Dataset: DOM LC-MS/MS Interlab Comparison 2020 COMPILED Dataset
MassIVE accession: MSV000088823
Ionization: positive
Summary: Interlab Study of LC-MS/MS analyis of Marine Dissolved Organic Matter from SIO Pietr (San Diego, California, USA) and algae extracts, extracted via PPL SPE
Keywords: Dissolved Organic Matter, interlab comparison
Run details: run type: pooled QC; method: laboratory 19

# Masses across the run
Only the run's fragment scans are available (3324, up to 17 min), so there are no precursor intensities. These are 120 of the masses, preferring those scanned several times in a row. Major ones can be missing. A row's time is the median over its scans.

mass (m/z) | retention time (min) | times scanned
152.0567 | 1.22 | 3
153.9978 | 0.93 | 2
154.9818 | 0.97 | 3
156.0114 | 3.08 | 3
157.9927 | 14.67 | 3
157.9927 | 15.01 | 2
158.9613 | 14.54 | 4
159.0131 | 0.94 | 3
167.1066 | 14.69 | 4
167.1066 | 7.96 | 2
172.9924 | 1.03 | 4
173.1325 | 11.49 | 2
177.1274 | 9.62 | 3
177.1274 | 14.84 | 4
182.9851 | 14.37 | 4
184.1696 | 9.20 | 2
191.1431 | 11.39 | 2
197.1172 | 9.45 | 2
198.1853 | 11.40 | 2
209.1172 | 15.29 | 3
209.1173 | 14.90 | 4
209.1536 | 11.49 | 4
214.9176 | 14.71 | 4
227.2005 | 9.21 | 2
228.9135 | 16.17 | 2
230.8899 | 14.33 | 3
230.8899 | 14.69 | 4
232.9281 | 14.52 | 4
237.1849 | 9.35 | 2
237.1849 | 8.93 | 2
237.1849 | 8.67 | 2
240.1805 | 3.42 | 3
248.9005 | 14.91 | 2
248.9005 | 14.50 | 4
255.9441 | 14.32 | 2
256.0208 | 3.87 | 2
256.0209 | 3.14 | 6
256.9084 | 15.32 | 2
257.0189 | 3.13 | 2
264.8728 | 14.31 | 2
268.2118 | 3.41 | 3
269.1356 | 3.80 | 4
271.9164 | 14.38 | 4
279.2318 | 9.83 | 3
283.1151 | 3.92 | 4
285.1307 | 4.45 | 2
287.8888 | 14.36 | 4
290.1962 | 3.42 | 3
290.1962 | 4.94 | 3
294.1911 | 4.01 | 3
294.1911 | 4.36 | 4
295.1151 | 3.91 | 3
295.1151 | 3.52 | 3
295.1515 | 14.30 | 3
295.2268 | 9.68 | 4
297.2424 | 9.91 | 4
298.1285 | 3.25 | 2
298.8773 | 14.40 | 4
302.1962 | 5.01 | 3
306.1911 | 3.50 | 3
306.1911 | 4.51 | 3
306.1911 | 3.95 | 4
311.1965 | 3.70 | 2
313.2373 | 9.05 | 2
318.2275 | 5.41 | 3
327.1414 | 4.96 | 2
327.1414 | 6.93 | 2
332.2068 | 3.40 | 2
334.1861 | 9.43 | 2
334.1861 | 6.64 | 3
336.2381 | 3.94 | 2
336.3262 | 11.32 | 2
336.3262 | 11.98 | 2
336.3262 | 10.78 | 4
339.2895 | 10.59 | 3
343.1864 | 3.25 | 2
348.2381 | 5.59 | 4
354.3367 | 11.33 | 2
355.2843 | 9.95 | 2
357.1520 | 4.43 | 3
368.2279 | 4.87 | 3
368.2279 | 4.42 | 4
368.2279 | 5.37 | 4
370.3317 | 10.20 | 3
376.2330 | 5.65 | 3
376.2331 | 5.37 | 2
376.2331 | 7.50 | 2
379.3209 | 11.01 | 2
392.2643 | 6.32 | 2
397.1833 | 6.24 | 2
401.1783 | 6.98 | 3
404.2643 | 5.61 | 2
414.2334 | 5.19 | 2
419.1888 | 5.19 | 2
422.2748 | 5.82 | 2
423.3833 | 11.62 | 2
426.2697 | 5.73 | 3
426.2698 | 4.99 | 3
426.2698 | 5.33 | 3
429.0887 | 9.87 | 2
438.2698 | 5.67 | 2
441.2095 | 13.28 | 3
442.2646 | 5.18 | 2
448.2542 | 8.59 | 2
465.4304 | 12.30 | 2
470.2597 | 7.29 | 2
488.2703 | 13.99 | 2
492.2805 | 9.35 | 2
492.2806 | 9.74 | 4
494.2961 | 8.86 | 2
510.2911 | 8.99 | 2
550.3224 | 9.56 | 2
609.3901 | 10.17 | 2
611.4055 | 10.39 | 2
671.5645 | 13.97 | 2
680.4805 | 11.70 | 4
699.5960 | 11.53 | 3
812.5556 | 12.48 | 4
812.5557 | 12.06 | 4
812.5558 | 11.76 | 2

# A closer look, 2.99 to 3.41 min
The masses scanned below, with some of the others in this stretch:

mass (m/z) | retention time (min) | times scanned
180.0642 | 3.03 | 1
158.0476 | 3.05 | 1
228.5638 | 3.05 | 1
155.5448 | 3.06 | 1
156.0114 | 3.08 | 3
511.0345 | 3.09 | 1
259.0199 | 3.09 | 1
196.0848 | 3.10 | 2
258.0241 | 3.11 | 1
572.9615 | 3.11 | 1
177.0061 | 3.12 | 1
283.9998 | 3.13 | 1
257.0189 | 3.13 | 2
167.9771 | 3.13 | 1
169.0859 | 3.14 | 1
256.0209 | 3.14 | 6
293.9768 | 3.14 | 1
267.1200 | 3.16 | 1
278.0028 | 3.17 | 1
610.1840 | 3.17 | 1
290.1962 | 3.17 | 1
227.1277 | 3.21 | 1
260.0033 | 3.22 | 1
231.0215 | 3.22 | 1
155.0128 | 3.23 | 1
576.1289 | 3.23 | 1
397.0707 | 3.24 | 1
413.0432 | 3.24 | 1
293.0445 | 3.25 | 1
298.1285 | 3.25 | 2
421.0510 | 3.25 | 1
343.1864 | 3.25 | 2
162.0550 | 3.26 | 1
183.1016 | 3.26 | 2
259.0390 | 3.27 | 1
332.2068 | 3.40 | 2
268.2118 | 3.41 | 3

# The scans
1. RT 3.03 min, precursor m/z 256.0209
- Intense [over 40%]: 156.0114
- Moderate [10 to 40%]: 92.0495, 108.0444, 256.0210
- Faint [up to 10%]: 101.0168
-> Composition C9H10N3O2S2+; not identified further.
Assigned peaks: 256.0210 precursor | 156.0114 C6H6NO2S+ | 108.0444 C6H6NO+ | 101.0168 C3H5N2S+ | 92.0495 C6H6N+

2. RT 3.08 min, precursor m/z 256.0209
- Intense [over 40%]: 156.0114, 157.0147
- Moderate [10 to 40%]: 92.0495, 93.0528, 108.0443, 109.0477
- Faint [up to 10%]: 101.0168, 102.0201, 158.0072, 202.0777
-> [M+H]+ of C9H9N3O2S2: Sulfathiazole, Nc1ccc(S(=O)(=O)Nc2nccs2)cc1, or an isomer much like it. Likely class: Benzene and substituted derivatives.
Assigned peaks: 157.0147 C7H9S2+ (loss of C2HN3O2) | 156.0114 C6H6NO2S+ | 108.0443 C6H6NO+ | 101.0168 C3H5N2S+ | 92.0495 C6H6N+
Structure candidates for C9H9N3O2S2 [M+H]+, most likely first: Sulfathiazole, Nc1ccc(S(=O)(=O)Nc2nccs2)cc1, p=47% | other, p=53%

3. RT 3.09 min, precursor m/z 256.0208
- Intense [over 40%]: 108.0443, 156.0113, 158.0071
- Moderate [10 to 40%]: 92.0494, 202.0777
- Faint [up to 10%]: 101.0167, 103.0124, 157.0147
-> C9H9N3O2S2, seen as [M+H]+; assigned to Sulfathiazole, Nc1ccc(S(=O)(=O)Nc2nccs2)cc1.
Assigned peaks: 156.0113 C6H6NO2S+ from *S(=O)(=O)c1ccc(N)cc1 | 108.0443 C6H6NO+ | 101.0167 C3H5N2S+ | 92.0494 C6H6N+ from *c1ccc(N)cc1
Structure candidates for C9H9N3O2S2 [M+H]+, most likely first: Sulfathiazole, Nc1ccc(S(=O)(=O)Nc2nccs2)cc1, p=91% | other, p=9%

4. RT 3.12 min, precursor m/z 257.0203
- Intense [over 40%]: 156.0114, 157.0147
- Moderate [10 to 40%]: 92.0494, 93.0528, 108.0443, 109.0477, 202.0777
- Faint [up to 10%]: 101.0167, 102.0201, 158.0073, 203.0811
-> Unassigned.

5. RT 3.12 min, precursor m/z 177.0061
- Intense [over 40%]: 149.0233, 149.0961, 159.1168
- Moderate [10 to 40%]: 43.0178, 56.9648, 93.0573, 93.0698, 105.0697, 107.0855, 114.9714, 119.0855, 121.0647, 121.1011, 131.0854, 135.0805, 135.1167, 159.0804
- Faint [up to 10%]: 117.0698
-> Low-mass fragments fit 43.0178 C2H3O+.

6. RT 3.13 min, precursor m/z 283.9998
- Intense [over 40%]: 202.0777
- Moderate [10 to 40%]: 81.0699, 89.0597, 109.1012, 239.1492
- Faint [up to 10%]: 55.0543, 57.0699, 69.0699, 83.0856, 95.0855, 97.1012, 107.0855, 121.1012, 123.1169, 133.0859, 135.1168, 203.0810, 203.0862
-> Low-mass fragments fit 83.0856 C6H11+, 81.0699 C6H9+, 69.0699 C5H9+, 57.0699 C4H9+.

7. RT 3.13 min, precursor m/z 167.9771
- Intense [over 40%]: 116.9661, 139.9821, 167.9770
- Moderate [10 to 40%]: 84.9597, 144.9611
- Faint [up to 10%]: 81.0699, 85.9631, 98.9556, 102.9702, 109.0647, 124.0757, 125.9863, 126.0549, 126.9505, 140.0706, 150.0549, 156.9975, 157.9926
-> Neutral losses: CO to 139.9821.

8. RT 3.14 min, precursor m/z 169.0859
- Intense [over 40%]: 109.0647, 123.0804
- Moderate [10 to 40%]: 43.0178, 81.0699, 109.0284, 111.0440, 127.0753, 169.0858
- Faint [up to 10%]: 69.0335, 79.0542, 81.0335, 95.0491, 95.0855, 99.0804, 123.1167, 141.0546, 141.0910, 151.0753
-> Composition C9H13O3+; not identified further.
Assigned peaks: 169.0858 precursor | 151.0753 C9H11O2+ (loss of H2O) | 141.0910 C8H13O2+ (loss of CO) | 141.0546 C7H9O3+ (loss of C2H4) | 127.0753 C7H11O2+ (loss of C2H2O) | 111.0440 C6H7O2+ (loss of C3H6O) | 109.0647 C7H9O+ (loss of C2H4O2) | 109.0284 C6H5O2+ (loss of C3H8O) | 99.0804 C6H11O+ (loss of C3H2O2) | 95.0855 C7H11+ (loss of C2H2O3) | 81.0699 C6H9+ (loss of C3H4O3) | 43.0178 C2H3O+

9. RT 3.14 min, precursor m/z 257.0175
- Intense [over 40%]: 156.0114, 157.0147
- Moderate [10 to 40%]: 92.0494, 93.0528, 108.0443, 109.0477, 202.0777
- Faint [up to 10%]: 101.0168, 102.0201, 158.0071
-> No annotation.

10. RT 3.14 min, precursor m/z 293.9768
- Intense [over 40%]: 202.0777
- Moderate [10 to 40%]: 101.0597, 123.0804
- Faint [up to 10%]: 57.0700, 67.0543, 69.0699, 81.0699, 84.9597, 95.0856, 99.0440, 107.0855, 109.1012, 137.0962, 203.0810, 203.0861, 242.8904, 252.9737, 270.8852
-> Appears at about the same time as scan 2, and together they fit one molecule, C9H9N3O2S2, as [M+H]+ there and [M+K]+ here. That would make the ion C9H9KN3O2S2+.

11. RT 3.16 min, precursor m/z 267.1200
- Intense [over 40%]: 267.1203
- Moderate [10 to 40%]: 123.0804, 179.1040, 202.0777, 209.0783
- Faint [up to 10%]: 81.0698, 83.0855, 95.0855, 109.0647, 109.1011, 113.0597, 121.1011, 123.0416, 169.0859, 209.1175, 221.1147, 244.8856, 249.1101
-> Ion C12H20NaO5+, likely [M+Na]+ of C12H20O5; structure open.
Assigned peaks: 267.1203 precursor | 249.1101 C12H18NaO4+ (loss of H2O) | 221.1147 C11H18NaO3+ (loss of CH2O2) | 209.1175 C12H17O3+ | 209.0783 C9H14NaO4+ (loss of C3H6O) | 179.1040 C9H16NaO2+ (loss of C3H4O3) | 169.0859 C9H13O3+ (loss of C3H7NaO2) | 113.0597 C6H9O2+ | 109.1011 C8H13+ | 109.0647 C7H9O+ | 95.0855 C7H11+ | 83.0855 C6H11+ | 81.0698 C6H9+

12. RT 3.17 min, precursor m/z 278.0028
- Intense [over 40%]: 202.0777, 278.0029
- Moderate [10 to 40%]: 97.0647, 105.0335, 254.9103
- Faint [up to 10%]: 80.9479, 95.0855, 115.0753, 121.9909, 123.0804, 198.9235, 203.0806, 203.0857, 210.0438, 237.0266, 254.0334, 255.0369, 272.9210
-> Elutes with scan 2, and together they fit one molecule, C9H9N3O2S2, as [M+H]+ there and [M+Na]+ here. So this ion is probably C9H9N3NaO2S2+.

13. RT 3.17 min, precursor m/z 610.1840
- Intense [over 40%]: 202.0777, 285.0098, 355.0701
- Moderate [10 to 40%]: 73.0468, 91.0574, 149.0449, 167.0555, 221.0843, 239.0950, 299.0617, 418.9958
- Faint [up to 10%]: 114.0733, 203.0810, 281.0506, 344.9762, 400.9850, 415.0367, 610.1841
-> Likely siloxane background ion.

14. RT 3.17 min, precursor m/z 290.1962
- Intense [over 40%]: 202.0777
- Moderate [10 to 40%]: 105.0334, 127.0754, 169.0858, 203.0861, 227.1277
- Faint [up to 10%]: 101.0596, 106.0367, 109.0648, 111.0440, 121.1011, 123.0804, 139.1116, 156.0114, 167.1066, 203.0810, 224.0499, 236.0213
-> Best ion formula, uncertain: C14H28NO5+. This ion alone may not settle the call. Some main peaks are unassigned, so the spectrum may be mixed.

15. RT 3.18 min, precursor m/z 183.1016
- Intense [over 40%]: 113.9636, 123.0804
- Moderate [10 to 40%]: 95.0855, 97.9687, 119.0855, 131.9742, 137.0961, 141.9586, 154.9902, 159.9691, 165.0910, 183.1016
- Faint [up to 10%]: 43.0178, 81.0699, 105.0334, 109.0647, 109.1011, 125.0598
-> Composition C10H15O3+; not identified further. A better scan would help confirm this.

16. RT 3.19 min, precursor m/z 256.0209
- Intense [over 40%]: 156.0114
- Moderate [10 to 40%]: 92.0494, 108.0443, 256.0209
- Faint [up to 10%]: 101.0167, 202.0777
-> C9H9N3O2S2, seen as [M+H]+. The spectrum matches Sulfathiazole, Nc1ccc(S(=O)(=O)Nc2nccs2)cc1 (MSI level 2).
Assigned peaks: 256.0209 precursor | 156.0114 C6H6NO2S+ from *S(=O)(=O)c1ccc(N)cc1 | 108.0443 C6H6NO+ | 101.0167 C3H5N2S+ | 92.0494 C6H6N+ from *c1ccc(N)cc1

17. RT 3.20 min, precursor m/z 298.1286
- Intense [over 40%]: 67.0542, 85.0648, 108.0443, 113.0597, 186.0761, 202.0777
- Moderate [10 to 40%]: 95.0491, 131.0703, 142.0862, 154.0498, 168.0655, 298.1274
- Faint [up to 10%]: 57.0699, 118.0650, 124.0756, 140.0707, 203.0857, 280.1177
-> Composition C14H20NO6+; not identified further.
Assigned peaks: 298.1274 precursor | 280.1177 C14H18NO5+ (loss of H2O) | 186.0761 C8H12NO4+ | 168.0655 C8H10NO3+ | 154.0498 C7H8NO3+ | 142.0862 C7H12NO2+ | 140.0707 C7H10NO2+ | 131.0703 C6H11O3+ | 124.0756 C7H10NO+ | 118.0650 C8H8N+ | 113.0597 C6H9O2+ | 108.0443 C6H6NO+ | 95.0491 C6H7O+ | 85.0648 C5H9O+ | 67.0542 C5H7+ | 57.0699 C4H9+

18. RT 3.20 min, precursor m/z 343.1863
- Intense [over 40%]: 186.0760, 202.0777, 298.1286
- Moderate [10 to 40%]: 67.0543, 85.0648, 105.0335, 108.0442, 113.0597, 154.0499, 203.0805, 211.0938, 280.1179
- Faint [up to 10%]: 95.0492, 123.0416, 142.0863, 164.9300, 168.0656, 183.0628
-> Ion C16H27N2O6+, likely [M+NH4]+ of C16H23NO6; structure open.
Assigned peaks: 298.1286 C14H20NO6+ (loss of C2H7N) | 280.1179 C14H18NO5+ | 186.0760 C8H12NO4+ | 168.0656 C8H10NO3+ | 154.0499 C7H8NO3+ | 142.0863 C7H12NO2+ | 113.0597 C6H9O2+ | 108.0442 C6H6NO+ | 105.0335 C7H5O+ | 95.0492 C6H7O+ | 85.0648 C5H9O+ | 67.0543 C5H7+

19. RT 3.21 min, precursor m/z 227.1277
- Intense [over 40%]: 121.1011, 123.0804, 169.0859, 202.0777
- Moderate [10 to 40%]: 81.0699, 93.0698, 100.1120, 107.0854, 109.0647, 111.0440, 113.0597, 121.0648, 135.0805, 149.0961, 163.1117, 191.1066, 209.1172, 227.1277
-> Ion C12H19O4+, likely [M+H]+ of C12H18O4; structure open.
Assigned peaks: 227.1277 precursor | 209.1172 C12H17O3+ (loss of H2O) | 191.1066 C12H15O2+ (loss of 2 H2O) | 169.0859 C9H13O3+ (loss of C3H6O) | 163.1117 C11H15O+ (loss of CH2O2 + H2O) | 149.0961 C10H13O+ (loss of C2H6O3) | 135.0805 C9H11O+ (loss of C3H8O3) | 121.0648 C8H9O+ | 113.0597 C6H9O2+ | 111.0440 C6H7O2+ | 109.0647 C7H9O+ | 107.0854 C8H11+ | 93.0698 C7H9+ | 81.0699 C6H9+

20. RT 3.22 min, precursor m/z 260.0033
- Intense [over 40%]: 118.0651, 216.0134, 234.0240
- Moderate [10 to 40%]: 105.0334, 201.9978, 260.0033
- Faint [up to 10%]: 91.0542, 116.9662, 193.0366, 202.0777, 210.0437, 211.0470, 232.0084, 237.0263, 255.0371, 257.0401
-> Neutral losses: CO2 to 216.0134.

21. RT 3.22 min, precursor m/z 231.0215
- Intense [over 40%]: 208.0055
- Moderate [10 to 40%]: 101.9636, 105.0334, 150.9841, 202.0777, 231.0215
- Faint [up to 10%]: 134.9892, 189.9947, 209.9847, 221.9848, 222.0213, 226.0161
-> Likely iron adduct ion: FeC10H11N2O+.

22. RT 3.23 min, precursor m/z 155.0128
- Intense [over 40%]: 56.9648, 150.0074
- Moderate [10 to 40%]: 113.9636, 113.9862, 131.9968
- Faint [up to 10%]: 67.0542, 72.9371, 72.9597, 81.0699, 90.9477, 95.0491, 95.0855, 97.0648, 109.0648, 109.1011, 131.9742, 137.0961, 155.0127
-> Likely calcium adduct ion: CaC4H7N2O2+.

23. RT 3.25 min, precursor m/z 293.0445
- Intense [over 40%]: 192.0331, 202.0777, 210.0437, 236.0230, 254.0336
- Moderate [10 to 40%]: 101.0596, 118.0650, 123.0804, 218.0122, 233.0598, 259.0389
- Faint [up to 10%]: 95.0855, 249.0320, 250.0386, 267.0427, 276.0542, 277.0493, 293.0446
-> Neutral losses: C2H5NO2 to 218.0122. Low-mass fragments fit 118.0650 C8H8N+, 101.0596 C5H9O2+.

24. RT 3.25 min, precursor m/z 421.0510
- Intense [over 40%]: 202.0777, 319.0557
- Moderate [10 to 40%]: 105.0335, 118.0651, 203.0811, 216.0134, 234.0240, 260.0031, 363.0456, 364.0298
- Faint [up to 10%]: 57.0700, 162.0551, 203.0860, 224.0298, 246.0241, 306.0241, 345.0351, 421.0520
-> Ranked ion formulas (unconfirmed): C17H13N2O11+ 0.81. The first would be C17H12N2O11 as [M+H]+. Assuming C17H13N2O11+: peaks explained: 364.0298 C15H10NO10+, 363.0456 C15H11N2O9+, 345.0351 C15H9N2O8+, 319.0557 C14H11N2O7+, 306.0241 C13H8NO8+, 260.0031 C8H6NO9+, 246.0241 C8H8NO8+, 234.0240 C7H8NO8+, 216.0134 C7H6NO7+, 162.0551 C9H8NO2+, 118.0651 C8H8N+, 105.0335 C7H5O+.

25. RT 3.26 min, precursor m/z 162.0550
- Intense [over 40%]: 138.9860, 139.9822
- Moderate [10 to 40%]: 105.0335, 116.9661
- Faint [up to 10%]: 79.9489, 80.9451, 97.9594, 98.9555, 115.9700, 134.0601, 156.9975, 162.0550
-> Best ion formula, uncertain: C9H8NO2+. May be an in-source fragment. Some main peaks are unassigned, so the spectrum may be mixed.

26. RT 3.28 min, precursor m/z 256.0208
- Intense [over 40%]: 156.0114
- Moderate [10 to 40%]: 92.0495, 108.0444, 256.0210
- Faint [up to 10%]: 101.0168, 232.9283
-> C9H9N3O2S2, seen as [M+H]+; assigned to Sulfathiazole, Nc1ccc(S(=O)(=O)Nc2nccs2)cc1.
Assigned peaks: 256.0210 precursor | 156.0114 C6H6NO2S+ from *S(=O)(=O)c1ccc(N)cc1 | 108.0444 C6H6NO+ | 101.0168 C3H5N2S+ | 92.0495 C6H6N+ from *c1ccc(N)cc1
Structure candidates for C9H9N3O2S2 [M+H]+, most likely first: Sulfathiazole, Nc1ccc(S(=O)(=O)Nc2nccs2)cc1, p=97% | other, p=3%

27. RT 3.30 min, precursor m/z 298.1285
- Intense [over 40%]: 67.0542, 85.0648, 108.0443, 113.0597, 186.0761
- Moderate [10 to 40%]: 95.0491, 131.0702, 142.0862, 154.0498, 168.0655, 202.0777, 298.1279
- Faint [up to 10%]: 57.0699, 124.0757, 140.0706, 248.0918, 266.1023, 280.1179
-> Composition C14H20NO6+; not identified further.
Assigned peaks: 298.1279 precursor | 280.1179 C14H18NO5+ (loss of H2O) | 186.0761 C8H12NO4+ | 168.0655 C8H10NO3+ | 154.0498 C7H8NO3+ | 142.0862 C7H12NO2+ | 131.0702 C6H11O3+ | 124.0757 C7H10NO+ | 113.0597 C6H9O2+ | 108.0443 C6H6NO+ | 95.0491 C6H7O+ | 85.0648 C5H9O+ | 67.0542 C5H7+

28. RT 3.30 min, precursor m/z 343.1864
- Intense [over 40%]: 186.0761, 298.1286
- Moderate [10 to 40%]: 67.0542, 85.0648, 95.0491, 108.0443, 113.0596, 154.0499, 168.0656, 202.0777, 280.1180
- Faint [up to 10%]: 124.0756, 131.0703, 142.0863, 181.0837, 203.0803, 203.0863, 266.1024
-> Ion C16H27N2O6+, likely [M+NH4]+ of C16H23NO6; structure open.
Assigned peaks: 298.1286 C14H20NO6+ (loss of C2H7N) | 280.1180 C14H18NO5+ | 266.1024 C13H16NO5+ | 186.0761 C8H12NO4+ | 168.0656 C8H10NO3+ | 154.0499 C7H8NO3+ | 142.0863 C7H12NO2+ | 131.0703 C6H11O3+ | 124.0756 C7H10NO+ | 113.0596 C6H9O2+ | 108.0443 C6H6NO+ | 95.0491 C6H7O+ | 85.0648 C5H9O+ | 67.0542 C5H7+

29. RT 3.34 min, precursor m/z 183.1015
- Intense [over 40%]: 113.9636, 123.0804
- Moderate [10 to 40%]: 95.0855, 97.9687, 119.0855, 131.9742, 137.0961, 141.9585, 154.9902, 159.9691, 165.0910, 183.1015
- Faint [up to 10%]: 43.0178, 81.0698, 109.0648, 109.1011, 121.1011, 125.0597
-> Composition C10H15O3+; not identified further. A better scan would help confirm this. Some main peaks are unassigned, so the spectrum may be mixed.

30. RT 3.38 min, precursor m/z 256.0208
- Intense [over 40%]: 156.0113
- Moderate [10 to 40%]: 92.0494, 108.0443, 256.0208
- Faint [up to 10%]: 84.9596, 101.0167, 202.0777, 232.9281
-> C9H9N3O2S2, seen as [M+H]+. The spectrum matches Sulfathiazole, c1cc(S(=O)(=O)Nc2nccs2)ccc1N (MSI level 2).
Assigned peaks: 256.0208 precursor | 156.0113 C6H6NO2S+ from *S(=O)(=O)c1ccc(N)cc1 | 108.0443 C6H6NO+ | 101.0167 C3H5N2S+ | 92.0494 C6H6N+ from *c1ccc(N)cc1

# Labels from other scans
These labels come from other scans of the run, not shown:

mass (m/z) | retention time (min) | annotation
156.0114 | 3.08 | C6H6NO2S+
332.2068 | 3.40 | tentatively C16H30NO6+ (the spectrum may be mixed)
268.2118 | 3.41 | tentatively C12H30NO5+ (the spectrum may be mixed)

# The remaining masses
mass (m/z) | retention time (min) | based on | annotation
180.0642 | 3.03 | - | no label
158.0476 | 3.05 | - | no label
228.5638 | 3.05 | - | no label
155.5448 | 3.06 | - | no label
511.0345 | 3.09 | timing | probably [2M+H]+ of the molecule that gives 256.0209 (Sulfathiazole or an isomer), often an added standard
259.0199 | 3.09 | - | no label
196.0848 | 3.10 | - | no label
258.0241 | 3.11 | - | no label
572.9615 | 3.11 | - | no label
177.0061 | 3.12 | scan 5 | no label
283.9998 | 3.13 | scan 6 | no label
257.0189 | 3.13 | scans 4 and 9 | no label
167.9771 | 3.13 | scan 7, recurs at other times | no label (perhaps background, or a peak's tail)
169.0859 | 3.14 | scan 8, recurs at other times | C9H13O3+ (perhaps background, or a peak's tail)
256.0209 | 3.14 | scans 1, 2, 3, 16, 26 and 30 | Sulfathiazole or an isomer, C9H9N3O2S2 [M+H]+, often an added standard
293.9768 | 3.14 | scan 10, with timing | probably [M+K]+ of the molecule that gives 256.0209 (Sulfathiazole or an isomer), often an added standard
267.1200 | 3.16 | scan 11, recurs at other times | probably C12H20O5 [M+Na]+ (perhaps background, or a peak's tail)
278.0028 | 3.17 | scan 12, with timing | probably [M+Na]+ of the molecule that gives 256.0209 (Sulfathiazole or an isomer), often an added standard
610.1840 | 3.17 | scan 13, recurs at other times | probably a siloxane background ion (perhaps background, or a peak's tail)
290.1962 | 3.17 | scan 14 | tentatively C14H28NO5+ (the spectrum may be mixed)
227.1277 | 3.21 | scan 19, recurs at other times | probably C12H18O4 [M+H]+ (perhaps background, or a peak's tail)
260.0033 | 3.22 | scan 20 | no label
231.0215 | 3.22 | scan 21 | probably an iron adduct ion
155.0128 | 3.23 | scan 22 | probably a calcium adduct ion
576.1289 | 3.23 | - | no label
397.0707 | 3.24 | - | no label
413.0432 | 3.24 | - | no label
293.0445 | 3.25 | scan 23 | no label
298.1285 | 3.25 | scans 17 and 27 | C14H20NO6+
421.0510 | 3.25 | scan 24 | no label
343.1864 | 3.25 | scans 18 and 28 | probably C16H23NO6 [M+NH4]+
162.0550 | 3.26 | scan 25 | tentatively C9H8NO2+ (the spectrum may be mixed)
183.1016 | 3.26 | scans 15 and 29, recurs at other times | probably C10H15O3+ (perhaps background, or a peak's tail)
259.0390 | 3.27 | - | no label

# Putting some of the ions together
- At 3.14 min, 4 masses probably come from one molecule, Sulfathiazole or an isomer (C9H9N3O2S2), often an added standard: 256.0209 [M+H]+, 278.0028 [M+Na]+, 293.9768 [M+K]+ and 511.0345 [2M+H]+.